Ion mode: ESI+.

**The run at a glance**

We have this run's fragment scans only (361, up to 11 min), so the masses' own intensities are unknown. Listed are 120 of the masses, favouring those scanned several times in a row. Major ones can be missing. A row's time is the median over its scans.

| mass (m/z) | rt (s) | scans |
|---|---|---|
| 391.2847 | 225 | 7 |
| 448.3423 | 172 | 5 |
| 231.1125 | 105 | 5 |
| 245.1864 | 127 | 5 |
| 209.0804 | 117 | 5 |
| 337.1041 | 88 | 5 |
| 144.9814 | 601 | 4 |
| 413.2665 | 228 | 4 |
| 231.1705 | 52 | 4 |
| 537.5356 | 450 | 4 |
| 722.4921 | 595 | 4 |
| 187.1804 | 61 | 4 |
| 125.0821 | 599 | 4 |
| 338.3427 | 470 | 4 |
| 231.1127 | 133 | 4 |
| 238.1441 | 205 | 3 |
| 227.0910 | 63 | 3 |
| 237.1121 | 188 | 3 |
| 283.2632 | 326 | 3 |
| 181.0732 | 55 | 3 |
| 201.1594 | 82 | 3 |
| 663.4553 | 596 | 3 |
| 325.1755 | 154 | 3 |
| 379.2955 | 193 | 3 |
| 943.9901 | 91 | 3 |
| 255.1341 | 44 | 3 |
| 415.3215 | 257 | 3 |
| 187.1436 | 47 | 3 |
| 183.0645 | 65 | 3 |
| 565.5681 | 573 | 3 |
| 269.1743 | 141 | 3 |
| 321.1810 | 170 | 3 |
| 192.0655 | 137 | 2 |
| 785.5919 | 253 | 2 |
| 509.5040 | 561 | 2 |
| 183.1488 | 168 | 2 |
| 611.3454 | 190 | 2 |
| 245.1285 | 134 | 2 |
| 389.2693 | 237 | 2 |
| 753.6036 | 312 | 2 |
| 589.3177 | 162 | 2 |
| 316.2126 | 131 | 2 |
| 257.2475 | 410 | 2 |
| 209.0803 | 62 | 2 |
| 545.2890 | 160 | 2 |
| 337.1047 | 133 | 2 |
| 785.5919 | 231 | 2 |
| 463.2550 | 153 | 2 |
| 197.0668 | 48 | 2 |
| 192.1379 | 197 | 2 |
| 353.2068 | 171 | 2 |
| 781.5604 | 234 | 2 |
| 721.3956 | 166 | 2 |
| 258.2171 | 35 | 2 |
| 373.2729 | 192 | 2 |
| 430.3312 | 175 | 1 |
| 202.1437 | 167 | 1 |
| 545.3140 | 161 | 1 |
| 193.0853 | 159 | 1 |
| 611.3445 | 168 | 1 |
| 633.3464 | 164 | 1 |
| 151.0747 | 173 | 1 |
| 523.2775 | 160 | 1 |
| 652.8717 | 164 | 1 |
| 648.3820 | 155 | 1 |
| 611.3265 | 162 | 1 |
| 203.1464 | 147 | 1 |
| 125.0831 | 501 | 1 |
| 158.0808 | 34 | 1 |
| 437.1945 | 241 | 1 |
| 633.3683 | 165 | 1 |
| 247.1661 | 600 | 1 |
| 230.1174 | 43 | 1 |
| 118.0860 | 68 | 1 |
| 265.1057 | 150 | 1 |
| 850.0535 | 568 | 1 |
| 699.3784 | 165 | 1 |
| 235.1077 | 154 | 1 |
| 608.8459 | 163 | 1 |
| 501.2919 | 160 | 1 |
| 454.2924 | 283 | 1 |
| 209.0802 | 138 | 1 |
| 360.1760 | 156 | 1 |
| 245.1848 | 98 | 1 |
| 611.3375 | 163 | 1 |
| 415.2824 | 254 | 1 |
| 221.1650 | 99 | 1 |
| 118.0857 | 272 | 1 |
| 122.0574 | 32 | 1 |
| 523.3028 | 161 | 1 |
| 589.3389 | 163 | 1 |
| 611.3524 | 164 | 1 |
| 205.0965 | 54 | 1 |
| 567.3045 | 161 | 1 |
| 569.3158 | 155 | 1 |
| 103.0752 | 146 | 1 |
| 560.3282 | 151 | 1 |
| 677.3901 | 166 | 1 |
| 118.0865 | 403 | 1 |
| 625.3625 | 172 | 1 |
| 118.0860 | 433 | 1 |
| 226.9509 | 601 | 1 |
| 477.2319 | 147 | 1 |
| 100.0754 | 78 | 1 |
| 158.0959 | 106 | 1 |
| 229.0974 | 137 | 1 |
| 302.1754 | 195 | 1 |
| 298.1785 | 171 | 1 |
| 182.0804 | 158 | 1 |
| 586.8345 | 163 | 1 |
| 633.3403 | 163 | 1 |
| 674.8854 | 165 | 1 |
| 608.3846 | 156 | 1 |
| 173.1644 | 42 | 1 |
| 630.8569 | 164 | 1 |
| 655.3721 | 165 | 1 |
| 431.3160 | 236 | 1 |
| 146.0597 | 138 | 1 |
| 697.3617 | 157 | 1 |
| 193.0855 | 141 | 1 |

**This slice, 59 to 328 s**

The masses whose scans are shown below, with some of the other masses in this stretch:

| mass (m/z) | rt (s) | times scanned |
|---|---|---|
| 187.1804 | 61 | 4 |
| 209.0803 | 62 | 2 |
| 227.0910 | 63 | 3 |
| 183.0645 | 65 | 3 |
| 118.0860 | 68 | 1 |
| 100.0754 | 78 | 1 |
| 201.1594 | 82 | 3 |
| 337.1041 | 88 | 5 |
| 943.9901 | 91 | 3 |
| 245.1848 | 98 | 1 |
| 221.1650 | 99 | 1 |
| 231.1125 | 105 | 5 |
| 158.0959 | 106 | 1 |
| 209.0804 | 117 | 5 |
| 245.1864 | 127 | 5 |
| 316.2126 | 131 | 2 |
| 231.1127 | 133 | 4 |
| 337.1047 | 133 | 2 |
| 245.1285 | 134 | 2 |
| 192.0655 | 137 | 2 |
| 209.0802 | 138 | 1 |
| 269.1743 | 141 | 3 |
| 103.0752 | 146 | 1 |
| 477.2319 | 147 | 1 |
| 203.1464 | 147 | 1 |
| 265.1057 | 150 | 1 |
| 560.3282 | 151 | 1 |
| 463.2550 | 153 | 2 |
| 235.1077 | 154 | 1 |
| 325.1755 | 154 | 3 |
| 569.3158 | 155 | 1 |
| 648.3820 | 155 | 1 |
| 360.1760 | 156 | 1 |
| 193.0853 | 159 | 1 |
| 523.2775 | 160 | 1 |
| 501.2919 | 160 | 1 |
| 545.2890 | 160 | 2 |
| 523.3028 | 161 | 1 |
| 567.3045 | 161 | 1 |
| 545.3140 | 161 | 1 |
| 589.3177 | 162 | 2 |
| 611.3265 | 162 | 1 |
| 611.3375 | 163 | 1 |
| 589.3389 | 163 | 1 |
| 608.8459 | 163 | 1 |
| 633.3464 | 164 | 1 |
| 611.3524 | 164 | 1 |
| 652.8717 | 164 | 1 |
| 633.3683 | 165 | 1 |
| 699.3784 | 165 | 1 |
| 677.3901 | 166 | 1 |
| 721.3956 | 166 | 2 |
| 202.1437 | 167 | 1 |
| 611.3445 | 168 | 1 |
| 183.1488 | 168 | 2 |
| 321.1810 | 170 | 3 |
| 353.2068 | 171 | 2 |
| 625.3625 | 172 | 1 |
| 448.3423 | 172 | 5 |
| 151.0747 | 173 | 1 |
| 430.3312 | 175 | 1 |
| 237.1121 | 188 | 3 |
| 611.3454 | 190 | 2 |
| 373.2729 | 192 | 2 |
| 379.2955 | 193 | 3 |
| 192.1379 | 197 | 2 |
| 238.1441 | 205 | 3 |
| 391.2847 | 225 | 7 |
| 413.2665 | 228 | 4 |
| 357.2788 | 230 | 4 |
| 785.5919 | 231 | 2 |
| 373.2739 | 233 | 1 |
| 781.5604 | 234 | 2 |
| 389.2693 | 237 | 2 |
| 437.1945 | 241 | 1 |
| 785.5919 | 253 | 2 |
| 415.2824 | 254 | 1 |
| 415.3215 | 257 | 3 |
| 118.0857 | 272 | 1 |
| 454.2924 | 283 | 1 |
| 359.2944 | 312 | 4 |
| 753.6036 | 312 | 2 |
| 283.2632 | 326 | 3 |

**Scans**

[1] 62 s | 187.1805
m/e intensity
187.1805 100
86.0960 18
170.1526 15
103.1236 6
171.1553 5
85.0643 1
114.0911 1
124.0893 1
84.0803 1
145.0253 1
Likely formula C10H22N2O ([M+H]+, ion C10H23N2O+). Estimated probability 0.97.
Assigned peaks:
- 85.0643 C5H9O+
- 86.0960 C5H12N+
- 103.1236 C5H15N2+
- 114.0911 C6H12NO+
- 170.1526 C10H20NO+
- 187.1805 C10H23N2O+ (precursor)
Possible structures for C10H22N2O [M+H]+ (probability):
- C5:0 Cadaverine, CCCCC(=O)NCCCCCN (in silico): 0.06
- N-(5-aminopentyl)-3-methylbutanamide, CC(C)CC(=O)NCCCCCN (in silico): 0.05
- none of these: 0.89

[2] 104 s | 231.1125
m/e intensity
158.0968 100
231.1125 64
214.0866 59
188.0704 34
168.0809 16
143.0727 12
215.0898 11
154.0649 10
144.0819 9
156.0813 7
[M+H]+ of Tetrahydroharman-3-carboxylic acid (C13H14N2O2); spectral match. CC1NC(C(=O)O)Cc2c1[nH]c1ccccc21. Belongs to Alkaloids and derivatives > Harmala alkaloids.
Assigned peaks:
- 143.0727 C10H9N+•
- 154.0649 C11H8N+
- 158.0968 C11H12N+
- 168.0809 C12H10N+
- 188.0704 C11H10NO2+
- 214.0866 C13H12NO2+
- 231.1125 C13H15N2O2+ (precursor)

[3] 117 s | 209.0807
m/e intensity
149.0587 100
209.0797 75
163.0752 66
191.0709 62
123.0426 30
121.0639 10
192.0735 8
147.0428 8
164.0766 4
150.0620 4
Ion formula C11H13O4+; adduct and structure open. Estimated probability 1.00.
Assigned peaks:
- 121.0639 C8H9O+
- 147.0428 C9H7O2+
- 149.0587 C9H9O2+
- 163.0752 C10H11O2+
- 191.0709 C11H11O3+
- 209.0797 C11H13O4+ (precursor)

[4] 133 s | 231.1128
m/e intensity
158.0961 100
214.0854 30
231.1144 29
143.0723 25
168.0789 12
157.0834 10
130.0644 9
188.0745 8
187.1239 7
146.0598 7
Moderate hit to Tetrahydroharman-3-carboxylic acid, CC1NC(C(=O)O)Cc2c1[nH]c1ccccc21; C13H14N2O2 as [M+H]+. The formula is firmer than the structure. (Alkaloids and derivatives > Harmala alkaloids).
Assigned peaks:
- 130.0644 C9H8N+
- 143.0723 C10H9N+•
- 146.0598 C9H8NO+
- 158.0961 C11H12N+
- 187.1239 C12H15N2+
- 214.0854 C13H12NO2+
- 231.1144 C13H15N2O2+ (precursor)

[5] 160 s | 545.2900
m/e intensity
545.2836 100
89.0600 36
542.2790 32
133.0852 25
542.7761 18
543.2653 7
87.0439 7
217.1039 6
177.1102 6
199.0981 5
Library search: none. No confident formula. Fragments with one fitting formula: 89.0600 C4H9O2+, 87.0439 C4H7O2+. Possible markers: 89.0600 (polyethylene glycol unit).

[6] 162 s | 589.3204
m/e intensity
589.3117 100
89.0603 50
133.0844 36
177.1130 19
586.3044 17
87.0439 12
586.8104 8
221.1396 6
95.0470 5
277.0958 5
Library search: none. No confident formula. Fragments with one fitting formula: 89.0603 C4H9O2+, 87.0439 C4H7O2+. Possible markers: 89.0603 (polyethylene glycol unit).

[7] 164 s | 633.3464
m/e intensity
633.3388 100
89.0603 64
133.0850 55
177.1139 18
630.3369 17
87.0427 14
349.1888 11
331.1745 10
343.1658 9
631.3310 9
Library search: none. No confident formula. Fragments with one fitting formula: 89.0603 C4H9O2+. Possible markers: 89.0603 (polyethylene glycol unit).

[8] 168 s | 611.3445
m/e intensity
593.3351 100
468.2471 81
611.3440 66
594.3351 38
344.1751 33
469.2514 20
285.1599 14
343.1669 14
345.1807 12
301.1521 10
Likely formula C33H46N4O7 ([M+H]+, ion C33H47N4O7+). Estimated probability 0.95. Likely class: Tetrapyrroles and derivatives.
Assigned peaks:
- 285.1599 C17H21N2O2+
- 344.1751 C22H22N3O+
- 468.2471 C26H34N3O5+
- 593.3351 C33H45N4O6+
- 611.3440 C33H47N4O7+ (precursor)

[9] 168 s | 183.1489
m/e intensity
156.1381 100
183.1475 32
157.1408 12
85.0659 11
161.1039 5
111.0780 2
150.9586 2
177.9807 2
Likely formula C10H18N2O ([M+H]+, ion C10H19N2O+). This scan alone may not settle the call. Estimated probability 0.91.
Assigned peaks:
- 156.1381 C9H18NO+
- 183.1475 C10H19N2O+ (precursor)

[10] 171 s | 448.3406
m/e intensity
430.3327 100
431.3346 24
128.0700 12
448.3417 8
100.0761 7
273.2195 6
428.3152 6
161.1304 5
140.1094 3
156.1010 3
Ion formula C27H46NO4+; adduct and structure open. Estimated probability 1.00. Likely class: Steroids and steroid derivatives.
Assigned peaks:
- 100.0761 C5H10NO+
- 128.0700 C6H10NO2+
- 273.2195 C19H29O+
- 430.3327 C27H44NO3+
- 448.3417 C27H46NO4+ (precursor)

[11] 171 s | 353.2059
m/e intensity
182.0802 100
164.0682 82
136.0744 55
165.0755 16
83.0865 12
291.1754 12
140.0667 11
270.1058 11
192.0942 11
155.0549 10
Best ion formula, uncertain: C18H29N2O5+. This scan alone may not settle the call. Estimated probability 0.75.
Assigned peaks:
- 83.0865 C6H11+
- 136.0744 C8H10NO+
- 165.0755 C6H13O5+
- 182.0802 C9H12NO3+
- 192.0942 C15H12+•

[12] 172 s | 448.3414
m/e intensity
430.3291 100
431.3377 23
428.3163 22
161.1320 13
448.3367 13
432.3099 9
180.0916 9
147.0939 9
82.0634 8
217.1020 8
Best ion formula, uncertain: C27H46NO4+. Estimated probability 0.89. Likely class: Steroids and steroid derivatives.
Assigned peaks:
- 161.1320 C12H17+
- 217.1020 C17H13+
- 430.3291 C27H44NO3+
- 431.3377 C27H45NO3+•
- 432.3099 C26H42NO4+
- 448.3367 C27H46NO4+ (precursor)

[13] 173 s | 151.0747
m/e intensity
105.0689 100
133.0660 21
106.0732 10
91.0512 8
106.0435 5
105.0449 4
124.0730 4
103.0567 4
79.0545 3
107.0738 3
Ion formula C9H11O2+; adduct and structure open. Another ion of the same compound would help confirm this. Estimated probability 0.92.
Assigned peaks:
- 105.0689 C8H9+

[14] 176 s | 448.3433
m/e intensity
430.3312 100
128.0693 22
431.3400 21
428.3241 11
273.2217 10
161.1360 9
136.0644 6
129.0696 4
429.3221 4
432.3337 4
Ion formula C27H46NO4+; adduct and structure open. Estimated probability 0.97. Likely class: Steroids and steroid derivatives. This scan alone may not settle the call.
Assigned peaks:
- 273.2217 C19H29O+
- 430.3312 C27H44NO3+
- 431.3400 C27H45NO3+•

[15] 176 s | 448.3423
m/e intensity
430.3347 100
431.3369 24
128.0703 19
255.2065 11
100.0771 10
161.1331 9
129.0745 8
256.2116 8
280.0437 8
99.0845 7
Best ion formula, uncertain: C27H46NO4+. This scan alone may not settle the call.

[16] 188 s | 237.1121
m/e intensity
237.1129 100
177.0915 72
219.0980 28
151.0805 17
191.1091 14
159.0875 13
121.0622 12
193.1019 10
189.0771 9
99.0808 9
Ion formula C13H17O4+; adduct and structure open.

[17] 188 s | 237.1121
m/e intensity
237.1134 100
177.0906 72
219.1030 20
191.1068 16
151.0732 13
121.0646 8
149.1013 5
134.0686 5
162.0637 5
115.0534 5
Likely formula C13H16O4 ([M+H]+, ion C13H17O4+). Estimated probability 0.81.
Assigned peaks:
- 115.0534 C9H7+
- 121.0646 C8H9O+
- 177.0906 C11H13O2+
- 191.1068 C12H15O2+
- 237.1134 C13H17O4+ (precursor)
Possible structures for C13H16O4 [M+H]+ (probability):
- CC12CCC(=O)C(CCC(=O)O)=C1CCC2=O: 0.10
- 2-(5-methoxy-2,6-dimethyl-3H-1-benzofuran-2-yl)acetic acid, COc1cc2c(cc1C)OC(C)(CC(=O)O)C2: 0.07
- Cc1c(C)c2c(c(C)c1O)CC(CC(=O)O)O2: 0.04
- none of these: 0.79

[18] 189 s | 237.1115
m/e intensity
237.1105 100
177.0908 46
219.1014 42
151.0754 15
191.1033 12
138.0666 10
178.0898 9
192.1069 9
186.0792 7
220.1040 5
Ion formula C13H17O4+; adduct and structure open. Estimated probability 0.94.
Assigned peaks:
- 138.0666 C8H10O2+•
- 151.0754 C9H11O2+
- 177.0908 C11H13O2+
- 219.1014 C13H15O3+
- 237.1105 C13H17O4+ (precursor)

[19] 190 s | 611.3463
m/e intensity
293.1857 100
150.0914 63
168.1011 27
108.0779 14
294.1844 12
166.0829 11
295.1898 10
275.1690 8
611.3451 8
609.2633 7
Likely formula C33H46N4O7 ([M+H]+, ion C33H47N4O7+). This scan alone may not settle the call. Estimated probability 0.74.
Assigned peaks:
- 150.0914 C9H12NO+
- 166.0829 C4H12N3O4+
- 168.1011 C9H14NO2+
- 293.1857 C16H25N2O3+
- 294.1844 C20H24NO+
- 611.3451 C33H47N4O7+ (precursor)

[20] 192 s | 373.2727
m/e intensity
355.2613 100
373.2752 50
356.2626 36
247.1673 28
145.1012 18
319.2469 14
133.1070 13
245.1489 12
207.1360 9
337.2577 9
Ion formula C24H37O3+; adduct and structure open. Estimated probability 0.98. Likely class: Steroids and steroid derivatives.
Assigned peaks:
- 145.1012 C11H13+
- 247.1673 C16H23O2+
- 355.2613 C24H35O2+
- 373.2752 C24H37O3+ (precursor)

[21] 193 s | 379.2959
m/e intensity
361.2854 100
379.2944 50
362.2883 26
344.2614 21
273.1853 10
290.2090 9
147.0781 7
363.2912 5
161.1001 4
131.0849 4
Best ion formula, uncertain: C22H39N2O3+. This scan alone may not settle the call. Estimated probability 0.78.
Assigned peaks:
- 131.0849 C10H11+
- 361.2854 C22H37N2O2+
- 379.2944 C22H39N2O3+ (precursor)

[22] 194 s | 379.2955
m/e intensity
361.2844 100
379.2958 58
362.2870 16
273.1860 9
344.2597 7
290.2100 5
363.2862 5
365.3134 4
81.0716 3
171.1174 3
Best ion formula, uncertain: C22H39N2O3+. This scan alone may not settle the call. Estimated probability 0.72.
Assigned peaks:
- 290.2100 C18H28NO2+
- 344.2597 C22H34NO2+
- 361.2844 C22H37N2O2+
- 379.2958 C22H39N2O3+ (precursor)

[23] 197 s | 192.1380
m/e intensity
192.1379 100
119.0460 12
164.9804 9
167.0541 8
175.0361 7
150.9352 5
Ion formula C12H18NO+; adduct and structure open.

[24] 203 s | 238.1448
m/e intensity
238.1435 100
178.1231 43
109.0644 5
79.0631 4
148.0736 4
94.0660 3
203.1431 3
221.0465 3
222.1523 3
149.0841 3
Likely formula C13H19NO3 ([M+H]+, ion C13H20NO3+). This scan alone may not settle the call. Estimated probability 0.80.
Assigned peaks:
- 94.0660 C6H8N+
- 109.0644 C7H9O+
- 178.1231 C11H16NO+
- 238.1435 C13H20NO3+ (precursor)

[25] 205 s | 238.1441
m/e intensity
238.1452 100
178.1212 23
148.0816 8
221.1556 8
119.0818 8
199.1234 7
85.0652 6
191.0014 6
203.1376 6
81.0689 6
Best ion formula, uncertain: C13H20NO3+.

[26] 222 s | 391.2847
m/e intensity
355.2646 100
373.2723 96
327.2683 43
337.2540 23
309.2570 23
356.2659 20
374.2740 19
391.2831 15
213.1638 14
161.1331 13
[M+H]+ of C24H38O4; best candidate, uncertain: 12-Ketolithocholic acid, CC(CCC(=O)O)C1CCC2C3CCC4CC(O)CCC4(C)C3CC(=O)C12C. Estimated probability 0.58. Likely class: Steroids and steroid derivatives.
Assigned peaks:
- 161.1331 C12H17+
- 213.1638 C16H21+
- 309.2570 C23H33+
- 327.2683 C23H35O+
- 337.2540 C24H33O+
- 355.2646 C24H35O2+
- 373.2723 C24H37O3+
- 391.2831 C24H39O4+ (precursor)
Possible structures for C24H38O4 [M+H]+ (probability):
- 12-Ketolithocholic acid, CC(CCC(=O)O)C1CCC2C3CCC4CC(O)CCC4(C)C3CC(=O)C12C: 0.58
- CC(CCC(=O)O)C1CCC2C3CCC4CCCCC4(C)C3C(=O)C(O)C12C: 0.07
- 3beta-Hydroxy-11-oxo-5beta-cholan-24-oic Acid, CC(CCC(=O)O)C1CCC2C3CCC4CC(O)CCC4(C)C3C(=O)CC12C: 0.04
- 3a,7k-chenodeoxy-cholic-acid, CC(CCC(=O)O)C1CCC2C3C(=O)CC4CC(O)CCC4(C)C3CCC12C: 0.04
- 7beta-Hydroxy-12-oxo-5beta-cholan-24-oic Acid, CC(CCC(=O)O)C1CCC2C3C(O)CC4CCCCC4(C)C3CC(=O)C12C: 0.04
- none of these: 0.23

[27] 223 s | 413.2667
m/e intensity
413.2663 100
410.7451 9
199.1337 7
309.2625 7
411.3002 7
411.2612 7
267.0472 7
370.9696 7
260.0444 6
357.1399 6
Comes out with scan 26, and the two masses fit one molecule, C24H38O4, as [M+H]+ there and [M+Na]+ here. So this ion is probably C24H38NaO4+.

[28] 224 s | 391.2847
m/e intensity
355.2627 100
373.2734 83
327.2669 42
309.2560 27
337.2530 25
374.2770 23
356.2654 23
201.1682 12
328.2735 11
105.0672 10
[M+H]+ of C24H38O4; best candidate, uncertain: 12-Ketolithocholic acid, CC(CCC(=O)O)C1CCC2C3CCC4CC(O)CCC4(C)C3CC(=O)C12C. Estimated probability 0.57. Likely class: Steroids and steroid derivatives.
Assigned peaks:
- 309.2560 C23H33+
- 327.2669 C23H35O+
- 328.2735 C23H36O+•
- 337.2530 C24H33O+
- 355.2627 C24H35O2+
- 373.2734 C24H37O3+
Possible structures for C24H38O4 [M+H]+ (probability):
- 12-Ketolithocholic acid, CC(CCC(=O)O)C1CCC2C3CCC4CC(O)CCC4(C)C3CC(=O)C12C: 0.57
- CC(CCC(=O)O)C1CCC2C3CCC4CCCCC4(C)C3C(=O)C(O)C12C: 0.07
- 3beta-Hydroxy-11-oxo-5beta-cholan-24-oic Acid, CC(CCC(=O)O)C1CCC2C3CCC4CC(O)CCC4(C)C3C(=O)CC12C: 0.04
- 3a,7k-chenodeoxy-cholic-acid, CC(CCC(=O)O)C1CCC2C3C(=O)CC4CC(O)CCC4(C)C3CCC12C: 0.04
- 7beta-Hydroxy-12-oxo-5beta-cholan-24-oic Acid, CC(CCC(=O)O)C1CCC2C3C(O)CC4CCCCC4(C)C3CC(=O)C12C: 0.04
- none of these: 0.24

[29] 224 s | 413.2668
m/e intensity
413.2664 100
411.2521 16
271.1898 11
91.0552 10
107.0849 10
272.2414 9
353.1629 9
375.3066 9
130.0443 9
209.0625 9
Appears at about the same time as scan 26, and together they fit one molecule, C24H38O4, as [M+H]+ there and [M+Na]+ here. That would make the ion C24H38NaO4+.

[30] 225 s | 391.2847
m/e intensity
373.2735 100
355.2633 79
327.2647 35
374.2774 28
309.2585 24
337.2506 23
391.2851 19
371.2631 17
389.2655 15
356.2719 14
Likely formula C24H38O4 ([M+H]+, ion C24H39O4+). Estimated probability 0.84.
Assigned peaks:
- 309.2585 C23H33+
- 337.2506 C24H33O+
- 355.2633 C24H35O2+
- 356.2719 C24H36O2+•
- 373.2735 C24H37O3+
- 391.2851 C24H39O4+ (precursor)

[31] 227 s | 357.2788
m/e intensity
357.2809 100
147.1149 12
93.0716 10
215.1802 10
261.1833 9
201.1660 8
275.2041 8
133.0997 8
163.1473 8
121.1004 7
Ion formula C24H37O2+; adduct and structure open.

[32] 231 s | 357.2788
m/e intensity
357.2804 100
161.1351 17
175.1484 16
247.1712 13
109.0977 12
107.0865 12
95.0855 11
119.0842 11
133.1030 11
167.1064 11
Ion formula C24H37O2+; adduct and structure open.

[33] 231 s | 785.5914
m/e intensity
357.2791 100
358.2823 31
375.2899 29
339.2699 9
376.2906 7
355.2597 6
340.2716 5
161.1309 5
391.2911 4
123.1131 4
Ion formula C48H81O8+; adduct and structure open. Estimated probability 1.00. Likely class: Steroids and steroid derivatives.
Assigned peaks:
- 339.2699 C24H35O+
- 357.2791 C24H37O2+
- 375.2899 C24H39O3+

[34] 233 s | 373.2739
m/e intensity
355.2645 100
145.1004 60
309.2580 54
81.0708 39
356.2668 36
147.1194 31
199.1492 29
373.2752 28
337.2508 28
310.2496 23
Ion formula C24H37O3+; adduct and structure open. Estimated probability 0.99. Likely class: Steroids and steroid derivatives.
Assigned peaks:
- 81.0708 C6H9+
- 145.1004 C11H13+
- 199.1492 C15H19+
- 309.2580 C23H33+
- 337.2508 C24H33O+
- 355.2645 C24H35O2+
- 373.2752 C24H37O3+ (precursor)
Possible structures (probability):
- 12-Ketolithocholic acid, CC(CCC(=O)O)C1CCC2C3CCC4CC(O)CCC4(C)C3CC(=O)C12C as [M+H-H2O]+: 0.12
- CC(CCC(=O)O)C1CCC2C3=CCC4CCCCC4(C)C3CC(=O)C21C as [M+H]+ (in silico): 0.04
- none of these: 0.84

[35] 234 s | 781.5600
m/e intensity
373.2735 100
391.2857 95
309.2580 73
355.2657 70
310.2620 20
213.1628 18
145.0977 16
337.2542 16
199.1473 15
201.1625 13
Ion formula C48H77O8+; adduct and structure open. Estimated probability 1.00. Likely class: Steroids and steroid derivatives.
Assigned peaks:
- 199.1473 C15H19+
- 201.1625 C15H21+
- 213.1628 C16H21+
- 309.2580 C23H33+
- 337.2542 C24H33O+
- 373.2735 C24H37O3+
- 391.2857 C24H39O4+

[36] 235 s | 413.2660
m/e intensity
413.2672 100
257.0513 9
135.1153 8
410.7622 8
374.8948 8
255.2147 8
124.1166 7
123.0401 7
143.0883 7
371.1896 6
This mass peaks at the same time as that of scan 26, and together they fit one molecule, C24H38O4, as [M+H]+ there and [M+Na]+ here. That would make the ion C24H38NaO4+.

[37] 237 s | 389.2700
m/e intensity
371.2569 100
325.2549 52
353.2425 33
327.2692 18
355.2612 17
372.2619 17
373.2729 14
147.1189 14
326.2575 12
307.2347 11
Best ion formula, uncertain: C24H37O4+. This scan alone may not settle the call.

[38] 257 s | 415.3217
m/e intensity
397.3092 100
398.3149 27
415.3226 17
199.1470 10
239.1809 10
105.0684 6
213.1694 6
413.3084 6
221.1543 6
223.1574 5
Ion formula C27H43O3+; adduct and structure open. This scan alone may not settle the call. Estimated probability 0.96.
Assigned peaks:
- 199.1470 C15H19+
- 221.1543 C14H21O2+
- 397.3092 C27H41O2+
- 415.3226 C27H43O3+ (precursor)

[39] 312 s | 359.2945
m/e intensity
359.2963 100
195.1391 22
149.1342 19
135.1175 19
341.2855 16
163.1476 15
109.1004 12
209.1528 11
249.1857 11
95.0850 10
Tentatively Lithocholic acid, CC(CCC(=O)O)C1CCC2C3CCC4CC(O)CCC4(C)C3CCC12C or a related isomer (C24H40O3, [M+H-H2O]+). Estimated probability 0.65. Likely class: Steroids and steroid derivatives.
Assigned peaks:
- 95.0850 C7H11+
- 109.1004 C8H13+
- 135.1175 C10H15+
- 163.1476 C12H19+
- 195.1391 C12H19O2+
- 209.1528 C13H21O2+
- 249.1857 C16H25O2+
- 341.2855 C24H37O+
- 359.2963 C24H39O2+ (precursor)
Possible structures for C24H40O3 [M+H-H2O]+ (probability):
- Lithocholic acid, CC(CCC(=O)O)C1CCC2C3CCC4CC(O)CCC4(C)C3CCC12C: 0.25
- CC(CCC(=O)O)C1CCC2C3CCC4(O)CCCCC4(C)C3CCC12C: 0.04
- CC(CCC(=O)O)C1CCC2C3CCC4CCCC(O)C4(C)C3CCC12C: 0.04
- none of these: 0.67

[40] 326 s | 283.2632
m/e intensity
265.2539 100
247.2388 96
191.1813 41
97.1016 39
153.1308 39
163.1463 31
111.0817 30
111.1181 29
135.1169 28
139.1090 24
Likely formula C18H34O2 ([M+H]+, ion C18H35O2+).

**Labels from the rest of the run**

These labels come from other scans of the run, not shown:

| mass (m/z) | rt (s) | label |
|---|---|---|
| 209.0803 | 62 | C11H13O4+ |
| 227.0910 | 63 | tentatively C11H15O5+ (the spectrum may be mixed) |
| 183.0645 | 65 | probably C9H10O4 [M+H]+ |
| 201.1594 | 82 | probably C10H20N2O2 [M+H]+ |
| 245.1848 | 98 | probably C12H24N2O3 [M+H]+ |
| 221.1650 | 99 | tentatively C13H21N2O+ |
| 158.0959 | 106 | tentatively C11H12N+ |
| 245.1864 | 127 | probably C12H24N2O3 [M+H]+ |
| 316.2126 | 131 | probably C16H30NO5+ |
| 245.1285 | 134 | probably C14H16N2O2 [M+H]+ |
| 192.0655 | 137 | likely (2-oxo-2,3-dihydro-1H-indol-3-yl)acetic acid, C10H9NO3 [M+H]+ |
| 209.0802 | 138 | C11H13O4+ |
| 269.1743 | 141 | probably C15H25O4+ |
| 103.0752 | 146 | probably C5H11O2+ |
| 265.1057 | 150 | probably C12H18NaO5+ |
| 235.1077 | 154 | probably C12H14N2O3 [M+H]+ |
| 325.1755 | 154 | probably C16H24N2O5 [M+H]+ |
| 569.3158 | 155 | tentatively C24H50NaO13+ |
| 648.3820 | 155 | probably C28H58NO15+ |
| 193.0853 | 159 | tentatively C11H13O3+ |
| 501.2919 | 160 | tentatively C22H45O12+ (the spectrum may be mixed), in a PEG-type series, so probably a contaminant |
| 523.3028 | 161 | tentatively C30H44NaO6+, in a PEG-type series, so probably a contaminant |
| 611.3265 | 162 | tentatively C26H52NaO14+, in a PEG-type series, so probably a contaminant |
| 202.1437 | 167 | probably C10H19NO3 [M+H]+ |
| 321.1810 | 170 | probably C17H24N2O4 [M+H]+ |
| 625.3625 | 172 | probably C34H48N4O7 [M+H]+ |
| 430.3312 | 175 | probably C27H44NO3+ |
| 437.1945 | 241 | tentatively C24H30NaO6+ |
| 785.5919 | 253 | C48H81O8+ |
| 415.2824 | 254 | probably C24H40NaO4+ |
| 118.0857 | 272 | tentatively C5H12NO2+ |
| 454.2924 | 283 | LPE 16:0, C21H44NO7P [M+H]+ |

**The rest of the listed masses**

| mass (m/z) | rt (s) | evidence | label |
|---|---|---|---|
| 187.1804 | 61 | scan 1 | probably C10H22N2O [M+H]+ |
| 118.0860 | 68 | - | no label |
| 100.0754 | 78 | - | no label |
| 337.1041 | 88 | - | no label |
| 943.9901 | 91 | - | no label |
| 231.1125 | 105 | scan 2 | putatively Tetrahydroharman-3-carboxylic acid, C13H14N2O2 [M+H]+ |
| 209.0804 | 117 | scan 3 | C11H13O4+ |
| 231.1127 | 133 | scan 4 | tentatively Tetrahydroharman-3-carboxylic acid or an isomer, C13H14N2O2 [M+H]+ |
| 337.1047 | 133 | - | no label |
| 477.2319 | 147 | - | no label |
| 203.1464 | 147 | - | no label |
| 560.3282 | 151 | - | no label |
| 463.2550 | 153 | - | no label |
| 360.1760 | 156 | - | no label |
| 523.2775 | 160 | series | probably a PEG-type polymer or detergent, in a series with steps of C2H4O |
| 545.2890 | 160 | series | probably a PEG-type polymer or detergent, in a series with steps of C2H4O |
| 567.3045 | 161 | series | probably a PEG-type polymer or detergent, in a series with steps of C2H4O |
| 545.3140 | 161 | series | probably a PEG-type polymer or detergent, in a series with steps of C2H4O |
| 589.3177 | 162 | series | probably a PEG-type polymer or detergent, in a series with steps of C2H4O |
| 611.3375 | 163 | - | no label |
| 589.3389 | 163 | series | probably a PEG-type polymer or detergent, in a series with steps of C2H4O |
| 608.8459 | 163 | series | probably a PEG-type polymer or detergent, in a series with steps of C2H4O |
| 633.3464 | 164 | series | probably a PEG-type polymer or detergent, in a series with steps of C2H4O |
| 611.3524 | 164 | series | probably a PEG-type polymer or detergent, in a series with steps of C2H4O |
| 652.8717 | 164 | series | probably a PEG-type polymer or detergent, in a series with steps of C2H4O |
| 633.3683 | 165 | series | probably a PEG-type polymer or detergent, in a series with steps of C2H4O |
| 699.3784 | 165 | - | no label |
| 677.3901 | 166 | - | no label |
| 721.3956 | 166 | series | probably a PEG-type polymer or detergent, in a series with steps of C2H4O |
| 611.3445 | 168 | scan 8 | probably C33H46N4O7 [M+H]+ |
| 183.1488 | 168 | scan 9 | probably C10H18N2O [M+H]+ |
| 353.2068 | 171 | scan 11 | tentatively C18H29N2O5+ |
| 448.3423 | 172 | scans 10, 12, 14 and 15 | C27H46NO4+ |
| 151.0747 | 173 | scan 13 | probably C9H11O2+ |
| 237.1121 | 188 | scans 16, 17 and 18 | probably C13H16O4 [M+H]+ |
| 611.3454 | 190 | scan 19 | probably C33H46N4O7 [M+H]+ |
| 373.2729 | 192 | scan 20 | C24H37O3+ |
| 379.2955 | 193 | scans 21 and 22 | tentatively C22H39N2O3+ |
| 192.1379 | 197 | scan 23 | probably C12H18NO+ |
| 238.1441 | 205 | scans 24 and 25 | probably C13H19NO3 [M+H]+ |
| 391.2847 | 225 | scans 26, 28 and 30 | tentatively 12-Ketolithocholic acid, C24H38O4 [M+H]+ |
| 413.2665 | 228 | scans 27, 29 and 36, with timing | probably [M+Na]+ of the molecule that gives 391.2847 (tentatively 12-Ketolithocholic acid) |
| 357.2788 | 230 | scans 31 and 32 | probably C24H37O2+ |
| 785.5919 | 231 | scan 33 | C48H81O8+ |
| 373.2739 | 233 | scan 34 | C24H37O3+ |
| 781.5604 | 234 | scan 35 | C48H77O8+ |
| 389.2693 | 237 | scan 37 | tentatively C24H37O4+ |
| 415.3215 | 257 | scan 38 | probably C27H43O3+ |
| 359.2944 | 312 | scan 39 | tentatively Lithocholic acid or an isomer, C24H40O3 [M+H-H2O]+ |
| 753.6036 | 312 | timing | probably [2M+H]+ of the molecule that gives 359.2944 (tentatively Lithocholic acid or an isomer) |
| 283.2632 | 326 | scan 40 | probably C18H34O2 [M+H]+ |

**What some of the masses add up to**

- At 225 s, 2 masses probably come from one molecule, tentatively 12-Ketolithocholic acid (C24H38O4): 391.2847 [M+H]+ and 413.2665 [M+Na]+.
- At 312 s, 2 masses probably come from one molecule, tentatively Lithocholic acid or an isomer (C24H40O3): 359.2944 [M+H-H2O]+ and 753.6036 [2M+H]+.